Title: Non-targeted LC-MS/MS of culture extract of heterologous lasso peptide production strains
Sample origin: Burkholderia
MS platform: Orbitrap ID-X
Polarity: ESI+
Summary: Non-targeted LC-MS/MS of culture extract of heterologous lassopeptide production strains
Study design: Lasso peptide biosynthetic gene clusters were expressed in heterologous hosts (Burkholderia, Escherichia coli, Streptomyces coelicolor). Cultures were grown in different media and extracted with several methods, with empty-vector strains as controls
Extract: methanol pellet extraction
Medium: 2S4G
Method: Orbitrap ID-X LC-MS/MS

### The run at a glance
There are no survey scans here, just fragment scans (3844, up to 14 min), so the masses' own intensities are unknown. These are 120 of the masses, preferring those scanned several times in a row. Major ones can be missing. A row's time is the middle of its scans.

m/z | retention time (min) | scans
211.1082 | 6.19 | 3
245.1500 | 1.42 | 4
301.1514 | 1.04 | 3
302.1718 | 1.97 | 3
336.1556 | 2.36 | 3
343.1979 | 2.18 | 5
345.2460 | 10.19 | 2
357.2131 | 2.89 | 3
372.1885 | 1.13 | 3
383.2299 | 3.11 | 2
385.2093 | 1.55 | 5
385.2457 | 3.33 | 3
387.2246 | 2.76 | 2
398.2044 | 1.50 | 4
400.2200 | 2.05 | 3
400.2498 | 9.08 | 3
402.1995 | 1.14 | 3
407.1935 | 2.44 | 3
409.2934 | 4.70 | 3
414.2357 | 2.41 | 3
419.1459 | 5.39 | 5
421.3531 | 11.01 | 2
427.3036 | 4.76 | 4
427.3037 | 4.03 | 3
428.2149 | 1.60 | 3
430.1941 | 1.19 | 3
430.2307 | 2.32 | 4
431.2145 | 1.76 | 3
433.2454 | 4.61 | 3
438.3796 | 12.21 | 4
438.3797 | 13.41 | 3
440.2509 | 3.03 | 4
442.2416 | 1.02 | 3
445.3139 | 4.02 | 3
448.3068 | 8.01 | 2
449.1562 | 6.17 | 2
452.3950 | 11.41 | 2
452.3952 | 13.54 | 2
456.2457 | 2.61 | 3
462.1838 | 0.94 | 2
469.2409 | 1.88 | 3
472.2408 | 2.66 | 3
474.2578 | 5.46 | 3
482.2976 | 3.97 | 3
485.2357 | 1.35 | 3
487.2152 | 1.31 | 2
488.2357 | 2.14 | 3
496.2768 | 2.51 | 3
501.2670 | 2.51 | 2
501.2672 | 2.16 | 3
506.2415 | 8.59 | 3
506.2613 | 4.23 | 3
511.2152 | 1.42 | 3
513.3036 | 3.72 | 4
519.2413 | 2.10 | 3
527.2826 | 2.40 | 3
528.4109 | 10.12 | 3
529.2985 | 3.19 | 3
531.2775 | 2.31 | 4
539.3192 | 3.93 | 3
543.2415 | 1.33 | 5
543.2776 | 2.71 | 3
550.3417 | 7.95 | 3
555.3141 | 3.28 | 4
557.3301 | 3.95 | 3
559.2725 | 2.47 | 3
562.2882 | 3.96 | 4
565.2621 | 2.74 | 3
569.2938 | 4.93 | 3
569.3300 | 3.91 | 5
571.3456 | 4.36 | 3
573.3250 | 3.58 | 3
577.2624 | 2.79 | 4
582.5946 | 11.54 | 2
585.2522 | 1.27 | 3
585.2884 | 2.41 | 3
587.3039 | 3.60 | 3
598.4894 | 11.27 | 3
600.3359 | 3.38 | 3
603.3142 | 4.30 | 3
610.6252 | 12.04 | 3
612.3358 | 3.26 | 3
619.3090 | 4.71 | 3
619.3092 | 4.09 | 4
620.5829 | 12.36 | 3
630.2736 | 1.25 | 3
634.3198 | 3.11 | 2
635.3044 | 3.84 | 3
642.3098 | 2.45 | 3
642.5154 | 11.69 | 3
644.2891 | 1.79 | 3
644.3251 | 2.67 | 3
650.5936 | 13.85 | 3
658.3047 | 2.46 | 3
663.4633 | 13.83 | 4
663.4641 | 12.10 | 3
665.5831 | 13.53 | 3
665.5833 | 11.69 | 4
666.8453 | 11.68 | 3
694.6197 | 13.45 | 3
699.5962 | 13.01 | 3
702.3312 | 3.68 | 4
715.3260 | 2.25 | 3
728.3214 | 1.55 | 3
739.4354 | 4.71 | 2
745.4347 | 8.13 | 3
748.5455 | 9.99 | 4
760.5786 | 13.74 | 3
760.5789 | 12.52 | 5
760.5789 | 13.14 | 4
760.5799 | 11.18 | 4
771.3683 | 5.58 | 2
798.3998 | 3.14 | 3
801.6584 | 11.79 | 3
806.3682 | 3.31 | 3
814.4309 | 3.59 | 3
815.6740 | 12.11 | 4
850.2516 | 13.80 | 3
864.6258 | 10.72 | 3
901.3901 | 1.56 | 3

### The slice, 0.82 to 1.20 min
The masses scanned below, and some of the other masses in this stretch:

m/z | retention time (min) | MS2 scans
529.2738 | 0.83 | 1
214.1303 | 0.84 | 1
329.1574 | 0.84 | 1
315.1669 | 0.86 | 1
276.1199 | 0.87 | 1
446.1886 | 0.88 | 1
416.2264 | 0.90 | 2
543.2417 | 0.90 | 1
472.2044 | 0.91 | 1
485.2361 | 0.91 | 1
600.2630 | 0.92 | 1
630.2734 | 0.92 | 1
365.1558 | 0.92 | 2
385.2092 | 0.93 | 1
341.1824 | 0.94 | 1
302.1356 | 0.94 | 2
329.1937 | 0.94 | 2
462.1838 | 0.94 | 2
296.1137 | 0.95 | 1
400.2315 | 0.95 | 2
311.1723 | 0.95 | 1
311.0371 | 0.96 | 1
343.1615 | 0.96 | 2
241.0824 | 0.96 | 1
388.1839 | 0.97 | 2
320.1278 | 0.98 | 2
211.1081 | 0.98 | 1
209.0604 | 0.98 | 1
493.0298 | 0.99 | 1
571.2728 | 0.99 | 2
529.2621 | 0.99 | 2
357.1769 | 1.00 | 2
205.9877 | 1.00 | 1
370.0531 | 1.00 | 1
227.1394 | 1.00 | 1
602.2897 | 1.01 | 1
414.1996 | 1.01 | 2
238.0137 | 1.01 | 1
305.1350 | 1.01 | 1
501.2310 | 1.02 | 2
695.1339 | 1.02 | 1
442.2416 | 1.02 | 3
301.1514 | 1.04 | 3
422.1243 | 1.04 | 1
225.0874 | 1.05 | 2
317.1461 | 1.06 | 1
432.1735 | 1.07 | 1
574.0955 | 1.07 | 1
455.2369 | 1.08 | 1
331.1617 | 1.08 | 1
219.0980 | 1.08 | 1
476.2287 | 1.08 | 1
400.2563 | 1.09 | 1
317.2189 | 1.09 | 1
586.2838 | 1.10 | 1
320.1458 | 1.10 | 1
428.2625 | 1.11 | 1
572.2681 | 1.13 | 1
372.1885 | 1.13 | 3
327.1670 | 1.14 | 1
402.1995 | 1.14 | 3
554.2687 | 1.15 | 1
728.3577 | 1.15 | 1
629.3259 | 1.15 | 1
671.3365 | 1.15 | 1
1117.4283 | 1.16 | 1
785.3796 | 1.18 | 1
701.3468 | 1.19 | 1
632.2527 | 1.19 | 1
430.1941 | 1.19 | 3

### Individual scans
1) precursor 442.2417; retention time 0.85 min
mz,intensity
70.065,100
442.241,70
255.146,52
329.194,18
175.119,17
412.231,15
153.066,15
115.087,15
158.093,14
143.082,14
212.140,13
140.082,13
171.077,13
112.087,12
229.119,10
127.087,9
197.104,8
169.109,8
C18H32N7O6+; most likely C18H31N7O6 as [M+H]+. No structure assigned. Class: Polypeptides.
Fragment ions: 70.065 C4H8N+ | 112.087 C5H10N3+ | 115.087 C5H11N2O+ | 127.087 C6H11N2O+ | 140.082 C6H10N3O+ | 143.082 C6H11N2O2+ | 153.066 C7H9N2O2+ | 158.093 C6H12N3O2+ | 169.109 C7H13N4O+ | 171.077 C7H11N2O3+ | 175.119 C6H15N4O2+ | 197.104 C8H13N4O2+ | 212.140 C10H18N3O2+ | 255.146 C11H19N4O3+ | 329.194 C13H25N6O4+ | 412.231 C17H30N7O5+ (CH2O lost) | 442.241 precursor

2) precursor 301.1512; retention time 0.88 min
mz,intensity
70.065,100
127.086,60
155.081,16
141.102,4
C12H21N4O5+; most likely C12H20N4O5 as [M+H]+. No structure assigned.
Structure candidates for C12H20N4O5 [M+H]+, most likely first: 0.14 CC(NC(=O)C1CCCN1C(=O)CN)C(=O)NCC(=O)O (in silico) | 0.86 other
Fragment ions: 70.065 C4H8N+ | 127.086 C6H11N2O+ | 155.081 C7H11N2O2+

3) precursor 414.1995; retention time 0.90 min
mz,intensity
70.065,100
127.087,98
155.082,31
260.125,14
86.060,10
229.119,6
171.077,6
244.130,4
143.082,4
C17H28N5O7+; most likely C17H27N5O7 as [M+H]+. No structure assigned. Class: Polypeptides.
Structure candidates for C17H27N5O7 [M+H]+, most likely first: 0.14 CC(NC(=O)CNC(=O)C1CC(O)CN1C(=O)C1CCCN1C(=O)CN)C(=O)O (in silico) | 0.86 other
Fragment ions: 70.065 C4H8N+ | 86.060 C4H8NO+ | 127.087 C6H11N2O+ | 155.082 C7H11N2O2+ | 171.077 C7H11N2O3+ | 229.119 C10H17N2O4+ | 260.125 C10H18N3O5+

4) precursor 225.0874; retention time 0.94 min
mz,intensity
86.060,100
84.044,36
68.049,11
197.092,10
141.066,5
Ion formula C10H13N2O4+; adduct and structure open. Class: Carboxylic acids and derivatives.
Structure candidates, most likely first: 0.18 O=C(O)CCC1NC(=O)C2CC(O)CN2C1=O as [M+H-H2O]+ (in silico) | 0.05 O=C1CC2C(=O)N3CC(O)CC3C(=O)N2C1 as [M+H]+ | 0.77 other
Fragment ions: 68.049 C4H6N+ | 84.044 C4H6NO+ | 86.060 C4H8NO+ | 141.066 C6H9N2O2+ (C4H4O2 lost) | 197.092 C9H13N2O3+ (CO lost)

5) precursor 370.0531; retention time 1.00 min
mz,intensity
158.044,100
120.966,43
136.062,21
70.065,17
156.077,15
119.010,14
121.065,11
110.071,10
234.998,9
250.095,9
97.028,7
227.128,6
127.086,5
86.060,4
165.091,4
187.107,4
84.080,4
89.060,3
[M+Na]+ of C10H14N5O7P; best candidate, uncertain: adenosine 5'-monophosphate, Nc1ncnc2c1ncn2C1OC(COP(=O)(O)O)C(O)C1O. Class: Purine nucleotides.
Structure candidates for C10H14N5O7P [M+Na]+, most likely first: 0.67 adenosine 5'-monophosphate, Nc1ncnc2c1ncn2C1OC(COP(=O)(O)O)C(O)C1O | 0.03 3'-AMP, Nc1ncnc2c1ncn2C1OC(CO)C(OP(=O)(O)O)C1O | 0.30 other
Fragment ions: 70.065 C4H8N+ | 86.060 C4H8NO+ | 97.028 C5H5O2+ | 110.071 C5H8N3+ | 119.010 C5H4NaO2+ | 127.086 C6H11N2O+ | 136.062 C5H6N5+ | 156.077 C6H10N3O2+ | 158.044 C5H5N5Na+

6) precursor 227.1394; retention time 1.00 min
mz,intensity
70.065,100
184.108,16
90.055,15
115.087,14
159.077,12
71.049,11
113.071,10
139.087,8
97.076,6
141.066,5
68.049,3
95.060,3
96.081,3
C11H19N2O3+; most likely C11H18N2O3 as [M+H]+. No structure assigned. Class: Carboxylic acids and derivatives.
Fragment ions: 70.065 C4H8N+ | 71.049 C4H7O+ | 90.055 C3H8NO2+ | 97.076 C5H9N2+ | 113.071 C5H9N2O+ | 115.087 C5H11N2O+ | 139.087 C7H11N2O+ (C4H8O2 lost) | 141.066 C6H9N2O2+ (C5H10O lost) | 159.077 C6H11N2O3+ (C5H8 lost)

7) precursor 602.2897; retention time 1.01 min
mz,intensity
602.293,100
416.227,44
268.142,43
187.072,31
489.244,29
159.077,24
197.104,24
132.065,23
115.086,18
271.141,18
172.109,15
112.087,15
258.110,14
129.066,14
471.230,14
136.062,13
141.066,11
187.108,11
Tentative composition C23H40N9O10+.
Structure candidates for C23H39N9O10 [M+H]+, most likely first: 0.38 NCC(=O)NC(CCCN=C(N)N)C(=O)NCC(=O)NC(CCC(=O)O)C(=O)NC(CO)C(=O)N1CCCC1C(=O)O | 0.05 CC(NC(=O)C(CCCN=C(N)N)NC(=O)CN)C(=O)NC(CC(=O)O)C(=O)NC(CO)C(=O)N1CCCC1C(=O)O | 0.04 CC(O)C(NC(=O)C(CC(=O)O)NC(=O)CNC(=O)C(CCCN=C(N)N)NC(=O)CN)C(=O)N1CCCC1C(=O)O | 0.53 other
Fragment ions: 112.087 C5H10N3+ | 115.086 C5H11N2O+ | 129.066 C5H9N2O2+ | 132.065 C5H10NO3+ | 136.062 C5H6N5+ | 141.066 C6H9N2O2+ | 159.077 C6H11N2O3+ | 172.109 C7H14N3O2+ | 187.072 C7H11N2O4+ | 187.108 C8H15N2O3+ | 197.104 C8H13N4O2+ | 258.110 C11H12N7O+ | 268.142 C13H20N2O4+• | 271.141 C12H15N8+ | 471.230 C18H31N8O7+ | 602.293 precursor

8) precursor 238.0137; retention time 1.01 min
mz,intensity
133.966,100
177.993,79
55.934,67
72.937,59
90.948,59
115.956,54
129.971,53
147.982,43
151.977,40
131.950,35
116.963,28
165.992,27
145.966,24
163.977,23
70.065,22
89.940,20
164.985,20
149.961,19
Reads as inorganic or metal-containing ion.

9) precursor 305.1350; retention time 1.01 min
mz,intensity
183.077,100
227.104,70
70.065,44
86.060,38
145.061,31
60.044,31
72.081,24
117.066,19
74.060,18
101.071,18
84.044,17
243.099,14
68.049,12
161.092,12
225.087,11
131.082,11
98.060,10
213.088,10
C12H21N2O7+; most likely C12H20N2O7 as [M+H]+. No structure assigned. Class: Carboxylic acids and derivatives. This scan alone may not settle the call.
Fragment ions: 60.044 C2H6NO+ | 68.049 C4H6N+ | 70.065 C4H8N+ | 72.081 C4H10N+ | 74.060 C3H8NO+ | 84.044 C4H6NO+ | 86.060 C4H8NO+ | 98.060 C5H8NO+ | 101.071 C4H9N2O+ | 117.066 C4H9N2O2+ | 131.082 C5H11N2O2+ | 145.061 C5H9N2O3+ | 161.092 C6H13N2O3+ | 183.077 C8H11N2O3+ | 225.087 C10H13N2O4+

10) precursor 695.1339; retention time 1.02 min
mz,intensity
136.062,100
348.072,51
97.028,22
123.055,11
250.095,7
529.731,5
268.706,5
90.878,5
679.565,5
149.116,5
Elutes with scan 5, and together they fit one molecule, C10H14N5O7P, as [M+Na]+ there and [2M+H]+ here. So this ion is probably C20H29N10O14P2+.
Fragment ions: 97.028 C5H5O2+ | 123.055 C6H7N2O+ | 136.062 C5H6N5+

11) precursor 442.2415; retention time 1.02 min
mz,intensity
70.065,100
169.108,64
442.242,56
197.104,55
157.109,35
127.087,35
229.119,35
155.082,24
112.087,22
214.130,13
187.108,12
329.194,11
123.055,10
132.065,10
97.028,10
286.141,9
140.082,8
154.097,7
C18H32N7O6+; most likely C18H31N7O6 as [M+H]+. No structure assigned. Class: Polypeptides.
Fragment ions: 70.065 C4H8N+ | 97.028 C5H5O2+ | 112.087 C5H10N3+ | 123.055 C6H7N2O+ | 127.087 C6H11N2O+ | 132.065 C5H10NO3+ | 140.082 C6H10N3O+ | 154.097 C7H12N3O+ | 155.082 C7H11N2O2+ | 157.109 C6H13N4O+ | 169.108 C7H13N4O+ | 187.108 C8H15N2O3+ | 197.104 C8H13N4O2+ | 214.130 C8H16N5O2+ | 229.119 C10H17N2O4+ | 286.141 C12H20N3O5+ | 329.194 C13H25N6O4+ | 442.242 precursor

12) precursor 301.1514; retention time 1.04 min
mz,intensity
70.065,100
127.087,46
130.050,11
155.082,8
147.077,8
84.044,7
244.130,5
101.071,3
C12H21N4O5+; most likely C12H20N4O5 as [M+H]+. No structure assigned. Class: Polypeptides.
Structure candidates for C12H20N4O5 [M+H]+, most likely first: 0.14 CC(NC(=O)C1CCCN1C(=O)CN)C(=O)NCC(=O)O (in silico) | 0.86 other
Fragment ions: 70.065 C4H8N+ | 84.044 C4H6NO+ | 127.087 C6H11N2O+ | 130.050 C5H8NO3+ | 147.077 C5H11N2O3+ | 155.082 C7H11N2O2+ | 244.130 C10H18N3O4+ (C2H3NO lost)

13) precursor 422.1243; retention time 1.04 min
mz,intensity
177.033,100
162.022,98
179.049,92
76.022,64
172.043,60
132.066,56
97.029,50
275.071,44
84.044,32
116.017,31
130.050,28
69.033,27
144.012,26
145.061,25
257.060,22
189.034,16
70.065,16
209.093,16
Tentative composition C15H24N3O9S+.
Structure candidates for C15H23N3O9S [M+H]+, most likely first: 0.15 NC(CCC(=O)NC(CSC1CC(=O)C(O)C1O)C(=O)NCC(=O)O)C(=O)O | 0.85 other
Fragment ions: 69.033 C4H5O+ | 70.065 C4H8N+ | 76.022 C2H6NS+ | 84.044 C4H6NO+ | 97.029 C5H5O2+ | 116.017 C4H6NOS+ | 130.050 C5H8NO3+ | 132.066 C5H10NO3+ | 144.012 C5H6NO2S+ | 145.061 C5H9N2O3+ | 162.022 C5H8NO3S+ | 172.043 C7H10NO2S+ | 209.093 C10H13N2O3+ | 257.060 C10H13N2O4S+

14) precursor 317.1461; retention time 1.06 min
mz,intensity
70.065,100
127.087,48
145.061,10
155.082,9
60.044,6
C12H21N4O6+; most likely C12H20N4O6 as [M+H]+. No structure assigned. Class: Polypeptides.
Structure candidates for C12H20N4O6 [M+H]+, most likely first: 0.14 NCC(=O)N1CCCC1C(=O)NC(CO)C(=O)NCC(=O)O (in silico) | 0.86 other
Fragment ions: 60.044 C2H6NO+ | 70.065 C4H8N+ | 127.087 C6H11N2O+ | 145.061 C5H9N2O3+ | 155.082 C7H11N2O2+

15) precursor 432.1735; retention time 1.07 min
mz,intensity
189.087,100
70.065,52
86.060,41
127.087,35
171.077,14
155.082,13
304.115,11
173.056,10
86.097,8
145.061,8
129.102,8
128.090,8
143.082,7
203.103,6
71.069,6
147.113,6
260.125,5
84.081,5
Small ions: 173.056 C6H9N2O4+, 171.077 C7H11N2O3+, 155.082 C7H11N2O2+, 147.113 C6H15N2O2+, 145.061 C5H9N2O3+, 143.082 C6H11N2O2+, 129.102 C6H13N2O+, 127.087 C6H11N2O+, 86.097 C5H12N+, 86.060 C4H8NO+, 84.081 C5H10N+, 70.065 C4H8N+. Commonly read as 70.065 (proline immonium), though other structures fit. Candidate ion formulas, none certain: C16H26N5O9+ 0.44.

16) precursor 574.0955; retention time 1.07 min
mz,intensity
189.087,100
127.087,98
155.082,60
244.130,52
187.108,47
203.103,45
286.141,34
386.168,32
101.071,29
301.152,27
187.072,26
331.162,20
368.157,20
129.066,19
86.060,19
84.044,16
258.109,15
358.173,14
C16H26N5O14P2+; most likely C16H25N5O14P2 as [M+H]+. No structure assigned. Class: Purine nucleotides. This scan alone may not settle the call.
Structure candidates for C16H25N5O14P2 [M+H]+, most likely first: 0.15 CC1OC(OP(=O)(O)OP(=O)(O)OCC2OC(n3cnc4c(N)ncnc43)C(O)C2O)C(O)C(O)C1O | 0.03 CC(OP(=O)(OCC1OC(n2cnc3c(N)ncnc32)C(O)C1O)OP(=O)(O)O)C(O)C(O)C(O)C=O | 0.82 other
Fragment ions: 84.044 C4H6NO+ | 86.060 C4H8NO+ | 101.071 C4H9N2O+ | 127.087 C6H11N2O+ | 129.066 C5H9N2O2+ | 155.082 C7H11N2O2+ | 187.072 C7H11N2O4+ | 187.108 C8H15N2O3+ | 189.087 C7H13N2O4+ | 203.103 C8H15N2O4+ | 244.130 C10H18N3O4+ | 331.162 C13H23N4O6+ | 358.173 C14H24N5O6+ | 368.157 C15H22N5O6+ | 386.168 C15H24N5O7+

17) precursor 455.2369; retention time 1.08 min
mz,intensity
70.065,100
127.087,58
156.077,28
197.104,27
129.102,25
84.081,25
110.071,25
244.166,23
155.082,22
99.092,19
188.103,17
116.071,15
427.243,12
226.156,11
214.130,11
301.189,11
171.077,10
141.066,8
Small ions: 171.077 C7H11N2O3+, 156.077 C6H10N3O2+, 155.082 C7H11N2O2+, 141.066 C6H9N2O2+, 129.102 C6H13N2O+, 127.087 C6H11N2O+, 116.071 C5H10NO2+, 110.071 C5H8N3+, 99.092 C5H11N2+, 84.081 C5H10N+, 70.065 C4H8N+. Commonly read as 110.071 (histidine immonium), 84.081 (lysine or pipecolate immonium), 70.065 (proline immonium), though other structures fit. Candidate ion formulas, none certain: C18H31N8O6+ 0.09.

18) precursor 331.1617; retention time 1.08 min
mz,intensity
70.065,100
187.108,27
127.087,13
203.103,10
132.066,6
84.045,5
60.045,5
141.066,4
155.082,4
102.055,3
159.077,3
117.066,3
C13H23N4O6+; most likely C13H22N4O6 as [M+H]+. No structure assigned. Class: Polypeptides.
Fragment ions: 60.045 C2H6NO+ | 70.065 C4H8N+ | 84.045 C4H6NO+ | 127.087 C6H11N2O+ | 132.066 C5H10NO3+ | 141.066 C6H9N2O2+ | 187.108 C8H15N2O3+ | 203.103 C8H15N2O4+

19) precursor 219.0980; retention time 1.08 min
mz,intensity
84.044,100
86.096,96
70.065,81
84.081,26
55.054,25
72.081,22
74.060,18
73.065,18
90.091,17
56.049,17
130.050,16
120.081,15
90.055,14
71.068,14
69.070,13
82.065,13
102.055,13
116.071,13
C8H15N2O5+; most likely C8H14N2O5 as [M+H]+. No structure assigned. Class: Carboxylic acids and derivatives.
Structure candidates for C8H14N2O5 [M+H]+, most likely first: 0.08 CC(NC(=O)CCC(N)C(=O)O)C(=O)O | 0.04 N-lactoylglutamine, CC(O)C(=O)NC(CCC(N)=O)C(=O)O | 0.04 gamma-glutamyl-beta-alanine, NC(CCC(=O)NCCC(=O)O)C(=O)O | 0.84 other
Fragment ions: 55.054 C4H7+ | 56.049 C3H6N+ | 69.070 C5H9+ | 70.065 C4H8N+ | 72.081 C4H10N+ | 73.065 C4H9O+ | 74.060 C3H8NO+ | 82.065 C5H8N+ | 84.044 C4H6NO+ | 84.081 C5H10N+ | 86.096 C5H12N+ | 90.055 C3H8NO2+ | 90.091 C4H12NO+ | 102.055 C4H8NO2+ | 116.071 C5H10NO2+ | 130.050 C5H8NO3+ (C3H7NO2 lost)

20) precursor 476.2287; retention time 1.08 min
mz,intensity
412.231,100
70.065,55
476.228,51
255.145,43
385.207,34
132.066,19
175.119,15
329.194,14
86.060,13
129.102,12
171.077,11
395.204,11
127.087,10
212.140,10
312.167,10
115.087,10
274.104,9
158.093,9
C18H34N7O6S+; most likely C18H33N7O6S as [M+H]+. No structure assigned. Class: Polypeptides.
Fragment ions: 70.065 C4H8N+ | 86.060 C4H8NO+ | 115.087 C5H11N2O+ | 127.087 C6H11N2O+ | 129.102 C6H13N2O+ | 132.066 C5H10NO3+ | 158.093 C6H12N3O2+ | 171.077 C7H11N2O3+ | 175.119 C6H15N4O2+ | 212.140 C10H18N3O2+ | 255.145 C11H19N4O3+ | 274.104 C10H16N3O6+ | 312.167 C13H22N5O4+ | 329.194 C13H25N6O4+ | 385.207 C17H29N4O6+ (CH5N3S lost) | 395.204 C17H27N6O5+ | 412.231 C17H30N7O5+ (CH4OS lost) | 476.228 precursor

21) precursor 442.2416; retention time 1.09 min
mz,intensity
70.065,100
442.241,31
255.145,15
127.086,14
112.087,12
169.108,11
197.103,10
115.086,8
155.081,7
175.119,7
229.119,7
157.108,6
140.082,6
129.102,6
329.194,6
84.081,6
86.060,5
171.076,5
C18H32N7O6+; most likely C18H31N7O6 as [M+H]+. No structure assigned. Class: Polypeptides.
Fragment ions: 70.065 C4H8N+ | 84.081 C5H10N+ | 86.060 C4H8NO+ | 112.087 C5H10N3+ | 115.086 C5H11N2O+ | 127.086 C6H11N2O+ | 129.102 C6H13N2O+ | 140.082 C6H10N3O+ | 155.081 C7H11N2O2+ | 157.108 C6H13N4O+ | 169.108 C7H13N4O+ | 171.076 C7H11N2O3+ | 175.119 C6H15N4O2+ | 197.103 C8H13N4O2+ | 229.119 C10H17N2O4+ | 255.145 C11H19N4O3+ | 329.194 C13H25N6O4+ | 442.241 precursor

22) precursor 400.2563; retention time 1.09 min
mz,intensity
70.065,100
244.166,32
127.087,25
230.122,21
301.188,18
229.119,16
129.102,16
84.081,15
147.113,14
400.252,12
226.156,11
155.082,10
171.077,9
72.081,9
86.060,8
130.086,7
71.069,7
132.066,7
C18H34N5O5+; most likely C18H33N5O5 as [M+H]+. No structure assigned. Class: Polypeptides.
Structure candidates for C18H33N5O5 [M+H]+, most likely first: 0.20 CC(C)C(N)C(=O)NCC(=O)N1CCCC1C(=O)NC(CCCCN)C(=O)O (in silico) | 0.80 other
Fragment ions: 70.065 C4H8N+ | 72.081 C4H10N+ | 84.081 C5H10N+ | 86.060 C4H8NO+ | 127.087 C6H11N2O+ | 129.102 C6H13N2O+ | 130.086 C6H12NO2+ | 132.066 C5H10NO3+ | 147.113 C6H15N2O2+ | 155.082 C7H11N2O2+ | 171.077 C7H11N2O3+ | 226.156 C11H20N3O2+ | 229.119 C10H17N2O4+ | 244.166 C11H22N3O3+ | 301.188 C13H25N4O4+ (C5H9NO lost) | 400.252 precursor

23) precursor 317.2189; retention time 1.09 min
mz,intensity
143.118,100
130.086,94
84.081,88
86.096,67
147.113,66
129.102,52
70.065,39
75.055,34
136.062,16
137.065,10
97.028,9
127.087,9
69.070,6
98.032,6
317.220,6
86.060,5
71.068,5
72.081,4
[M+H]+ of C14H28N4O4; a weak lead is glycylisoleucyllysine, CCC(C)C(NC(=O)CN)C(=O)NC(CCCCN)C(=O)O or something close to it. Class: Polypeptides.
Structure candidates for C14H28N4O4 [M+H]+, most likely first: 0.09 glycylisoleucyllysine, CCC(C)C(NC(=O)CN)C(=O)NC(CCCCN)C(=O)O | 0.04 glycylleucyllysine, CC(C)CC(NC(=O)CN)C(=O)NC(CCCCN)C(=O)O | 0.87 other
Fragment ions: 69.070 C5H9+ | 70.065 C4H8N+ | 72.081 C4H10N+ | 75.055 C2H7N2O+ | 84.081 C5H10N+ | 86.060 C4H8NO+ | 86.096 C5H12N+ | 97.028 C5H5O2+ | 127.087 C6H11N2O+ | 129.102 C6H13N2O+ | 130.086 C6H12NO2+ | 143.118 C7H15N2O+ | 147.113 C6H15N2O2+ | 317.220 precursor

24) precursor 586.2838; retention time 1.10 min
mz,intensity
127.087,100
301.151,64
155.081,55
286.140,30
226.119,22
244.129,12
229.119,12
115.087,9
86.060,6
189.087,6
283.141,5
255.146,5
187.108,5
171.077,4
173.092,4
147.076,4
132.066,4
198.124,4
C24H40N7O10+; most likely C24H39N7O10 as [M+H]+. No structure assigned.
Fragment ions: 86.060 C4H8NO+ | 115.087 C5H11N2O+ | 127.087 C6H11N2O+ | 155.081 C7H11N2O2+ | 171.077 C7H11N2O3+ | 187.108 C8H15N2O3+ | 189.087 C7H13N2O4+ | 226.119 C10H16N3O3+ | 229.119 C10H17N2O4+ | 244.129 C10H18N3O4+ | 255.146 C11H19N4O3+ | 283.141 C12H19N4O4+ | 301.151 C12H21N4O5+

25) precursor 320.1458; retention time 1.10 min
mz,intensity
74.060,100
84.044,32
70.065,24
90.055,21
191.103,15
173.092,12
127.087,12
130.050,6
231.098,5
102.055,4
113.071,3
Level 3: related to the [M+H]+ ion of gamma-Glu-Thr-Gly, CC(O)C(NC(=O)CCC(N)C(=O)O)C(=O)NCC(=O)O, with +CH2 (+14.0157 Da). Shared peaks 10, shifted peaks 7. So [M+H]+ of C12H21N3O7. Most simply one more CH2 (methylated form or homolog), position undetermined. Treat the relationship as a lead only.
Fragment ions: 70.065 C4H8N+ | 74.060 C3H8NO+ | 84.044 C4H6NO+ | 90.055 C3H8NO2+ | 102.055 C4H8NO2+ | 113.071 C5H9N2O+ | 127.087 C6H11N2O+ | 130.050 C5H8NO3+ | 173.092 C7H13N2O3+ | 191.103 C7H15N2O4+ | 231.098 C9H15N2O5+ (C3H7NO2 lost)

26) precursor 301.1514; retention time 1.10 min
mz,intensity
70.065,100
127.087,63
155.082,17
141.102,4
C12H21N4O5+; most likely C12H20N4O5 as [M+H]+. No structure assigned. Class: Polypeptides.
Structure candidates for C12H20N4O5 [M+H]+, most likely first: 0.14 CC(NC(=O)C1CCCN1C(=O)CN)C(=O)NCC(=O)O (in silico) | 0.86 other
Fragment ions: 70.065 C4H8N+ | 127.087 C6H11N2O+ | 141.102 C7H13N2O+ | 155.082 C7H11N2O2+

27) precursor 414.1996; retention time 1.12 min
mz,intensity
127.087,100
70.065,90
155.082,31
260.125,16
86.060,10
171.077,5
C17H28N5O7+; most likely C17H27N5O7 as [M+H]+. No structure assigned. Class: Polypeptides.
Structure candidates for C17H27N5O7 [M+H]+, most likely first: 0.14 CC(NC(=O)CNC(=O)C1CC(O)CN1C(=O)C1CCCN1C(=O)CN)C(=O)O (in silico) | 0.86 other
Fragment ions: 70.065 C4H8N+ | 86.060 C4H8NO+ | 127.087 C6H11N2O+ | 155.082 C7H11N2O2+ | 171.077 C7H11N2O3+ | 260.125 C10H18N3O5+

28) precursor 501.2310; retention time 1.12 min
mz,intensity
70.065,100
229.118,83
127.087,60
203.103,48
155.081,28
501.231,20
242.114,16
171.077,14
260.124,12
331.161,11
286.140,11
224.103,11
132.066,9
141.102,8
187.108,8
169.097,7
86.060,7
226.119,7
Small ions: 171.077 C7H11N2O3+, 169.097 C8H13N2O2+, 155.081 C7H11N2O2+, 141.102 C7H13N2O+, 132.066 C5H10NO3+, 127.087 C6H11N2O+, 86.060 C4H8NO+, 70.065 C4H8N+. Commonly read as 70.065 (proline immonium), though other structures fit. Candidate ion formulas, none certain: C20H33N6O9+ 0.14.

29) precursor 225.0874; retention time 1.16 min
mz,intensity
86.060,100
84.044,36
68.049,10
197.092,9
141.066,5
Ion formula C10H13N2O4+; adduct and structure open. Class: Carboxylic acids and derivatives.
Structure candidates, most likely first: 0.18 O=C(O)CCC1NC(=O)C2CC(O)CN2C1=O as [M+H-H2O]+ (in silico) | 0.05 O=C1CC2C(=O)N3CC(O)CC3C(=O)N2C1 as [M+H]+ | 0.77 other
Fragment ions: 68.049 C4H6N+ | 84.044 C4H6NO+ | 86.060 C4H8NO+ | 141.066 C6H9N2O2+ (C4H4O2 lost) | 197.092 C9H13N2O3+ (CO lost)

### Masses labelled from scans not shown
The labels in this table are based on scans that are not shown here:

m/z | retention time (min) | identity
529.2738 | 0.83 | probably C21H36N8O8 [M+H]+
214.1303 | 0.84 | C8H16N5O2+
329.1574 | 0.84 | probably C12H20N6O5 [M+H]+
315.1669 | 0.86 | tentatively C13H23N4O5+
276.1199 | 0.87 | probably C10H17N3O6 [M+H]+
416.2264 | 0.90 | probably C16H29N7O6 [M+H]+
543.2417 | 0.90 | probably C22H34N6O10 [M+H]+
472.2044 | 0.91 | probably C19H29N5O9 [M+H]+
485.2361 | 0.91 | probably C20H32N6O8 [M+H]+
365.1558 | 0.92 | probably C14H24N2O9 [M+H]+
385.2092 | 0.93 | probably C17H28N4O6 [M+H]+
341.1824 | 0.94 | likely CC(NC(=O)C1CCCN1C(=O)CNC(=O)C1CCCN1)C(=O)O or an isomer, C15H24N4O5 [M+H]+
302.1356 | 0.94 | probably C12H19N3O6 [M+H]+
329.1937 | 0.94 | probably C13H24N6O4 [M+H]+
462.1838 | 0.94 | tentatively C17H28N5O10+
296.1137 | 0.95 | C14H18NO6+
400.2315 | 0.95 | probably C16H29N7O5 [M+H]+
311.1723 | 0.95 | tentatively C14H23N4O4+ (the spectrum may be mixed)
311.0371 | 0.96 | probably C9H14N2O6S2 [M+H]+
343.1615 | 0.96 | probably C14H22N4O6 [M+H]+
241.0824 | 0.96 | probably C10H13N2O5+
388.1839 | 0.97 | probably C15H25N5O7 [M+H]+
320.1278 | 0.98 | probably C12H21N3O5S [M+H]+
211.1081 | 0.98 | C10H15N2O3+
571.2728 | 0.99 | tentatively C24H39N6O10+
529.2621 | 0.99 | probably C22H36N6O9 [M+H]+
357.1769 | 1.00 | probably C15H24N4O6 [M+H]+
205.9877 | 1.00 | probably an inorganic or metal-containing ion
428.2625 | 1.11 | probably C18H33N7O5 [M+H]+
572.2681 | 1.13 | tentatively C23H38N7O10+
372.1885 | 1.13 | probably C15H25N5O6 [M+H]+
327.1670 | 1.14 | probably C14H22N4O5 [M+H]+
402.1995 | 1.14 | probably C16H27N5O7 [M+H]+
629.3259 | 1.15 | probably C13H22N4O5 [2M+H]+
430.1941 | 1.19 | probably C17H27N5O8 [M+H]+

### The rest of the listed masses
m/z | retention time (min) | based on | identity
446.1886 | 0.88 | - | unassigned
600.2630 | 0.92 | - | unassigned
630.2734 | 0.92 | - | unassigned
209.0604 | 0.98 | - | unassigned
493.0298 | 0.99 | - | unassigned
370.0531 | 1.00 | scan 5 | tentatively adenosine 5'-monophosphate, C10H14N5O7P [M+Na]+
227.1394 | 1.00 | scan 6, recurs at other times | probably C11H18N2O3 [M+H]+ (perhaps background, or a peak's tail)
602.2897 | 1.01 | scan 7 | tentatively C23H40N9O10+
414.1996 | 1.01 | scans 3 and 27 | probably C17H27N5O7 [M+H]+
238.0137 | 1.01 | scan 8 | probably an inorganic or metal-containing ion
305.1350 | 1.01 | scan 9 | probably C12H20N2O7 [M+H]+
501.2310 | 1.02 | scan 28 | unassigned
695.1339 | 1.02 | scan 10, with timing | probably [2M+H]+ of the molecule that gives 370.0531 (tentatively adenosine 5'-monophosphate)
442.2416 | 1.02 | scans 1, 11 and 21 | probably C18H31N7O6 [M+H]+
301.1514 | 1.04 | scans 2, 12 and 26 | probably C12H20N4O5 [M+H]+
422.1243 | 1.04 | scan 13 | tentatively C15H24N3O9S+
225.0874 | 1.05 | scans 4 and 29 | C10H13N2O4+
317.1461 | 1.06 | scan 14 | probably C12H20N4O6 [M+H]+
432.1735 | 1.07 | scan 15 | unassigned
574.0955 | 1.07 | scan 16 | probably C16H25N5O14P2 [M+H]+
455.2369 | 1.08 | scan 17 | unassigned
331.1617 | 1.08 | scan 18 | probably C13H22N4O6 [M+H]+
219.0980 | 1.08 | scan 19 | probably C8H14N2O5 [M+H]+
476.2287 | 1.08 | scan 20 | probably C18H33N7O6S [M+H]+
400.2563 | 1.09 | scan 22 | probably C18H33N5O5 [M+H]+
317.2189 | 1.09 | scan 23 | tentatively glycylisoleucyllysine or an isomer, C14H28N4O4 [M+H]+
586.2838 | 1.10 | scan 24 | probably C24H39N7O10 [M+H]+
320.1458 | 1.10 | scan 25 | probably C12H21N3O7 [M+H]+
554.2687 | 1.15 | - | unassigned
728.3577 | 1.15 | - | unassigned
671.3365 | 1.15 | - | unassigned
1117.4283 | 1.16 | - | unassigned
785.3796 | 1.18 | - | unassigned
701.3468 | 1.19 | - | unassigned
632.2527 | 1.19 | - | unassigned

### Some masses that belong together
- At 1.00 min, 2 masses probably come from one molecule, tentatively adenosine 5'-monophosphate (C10H14N5O7P): 370.0531 [M+Na]+ and 695.1339 [2M+H]+.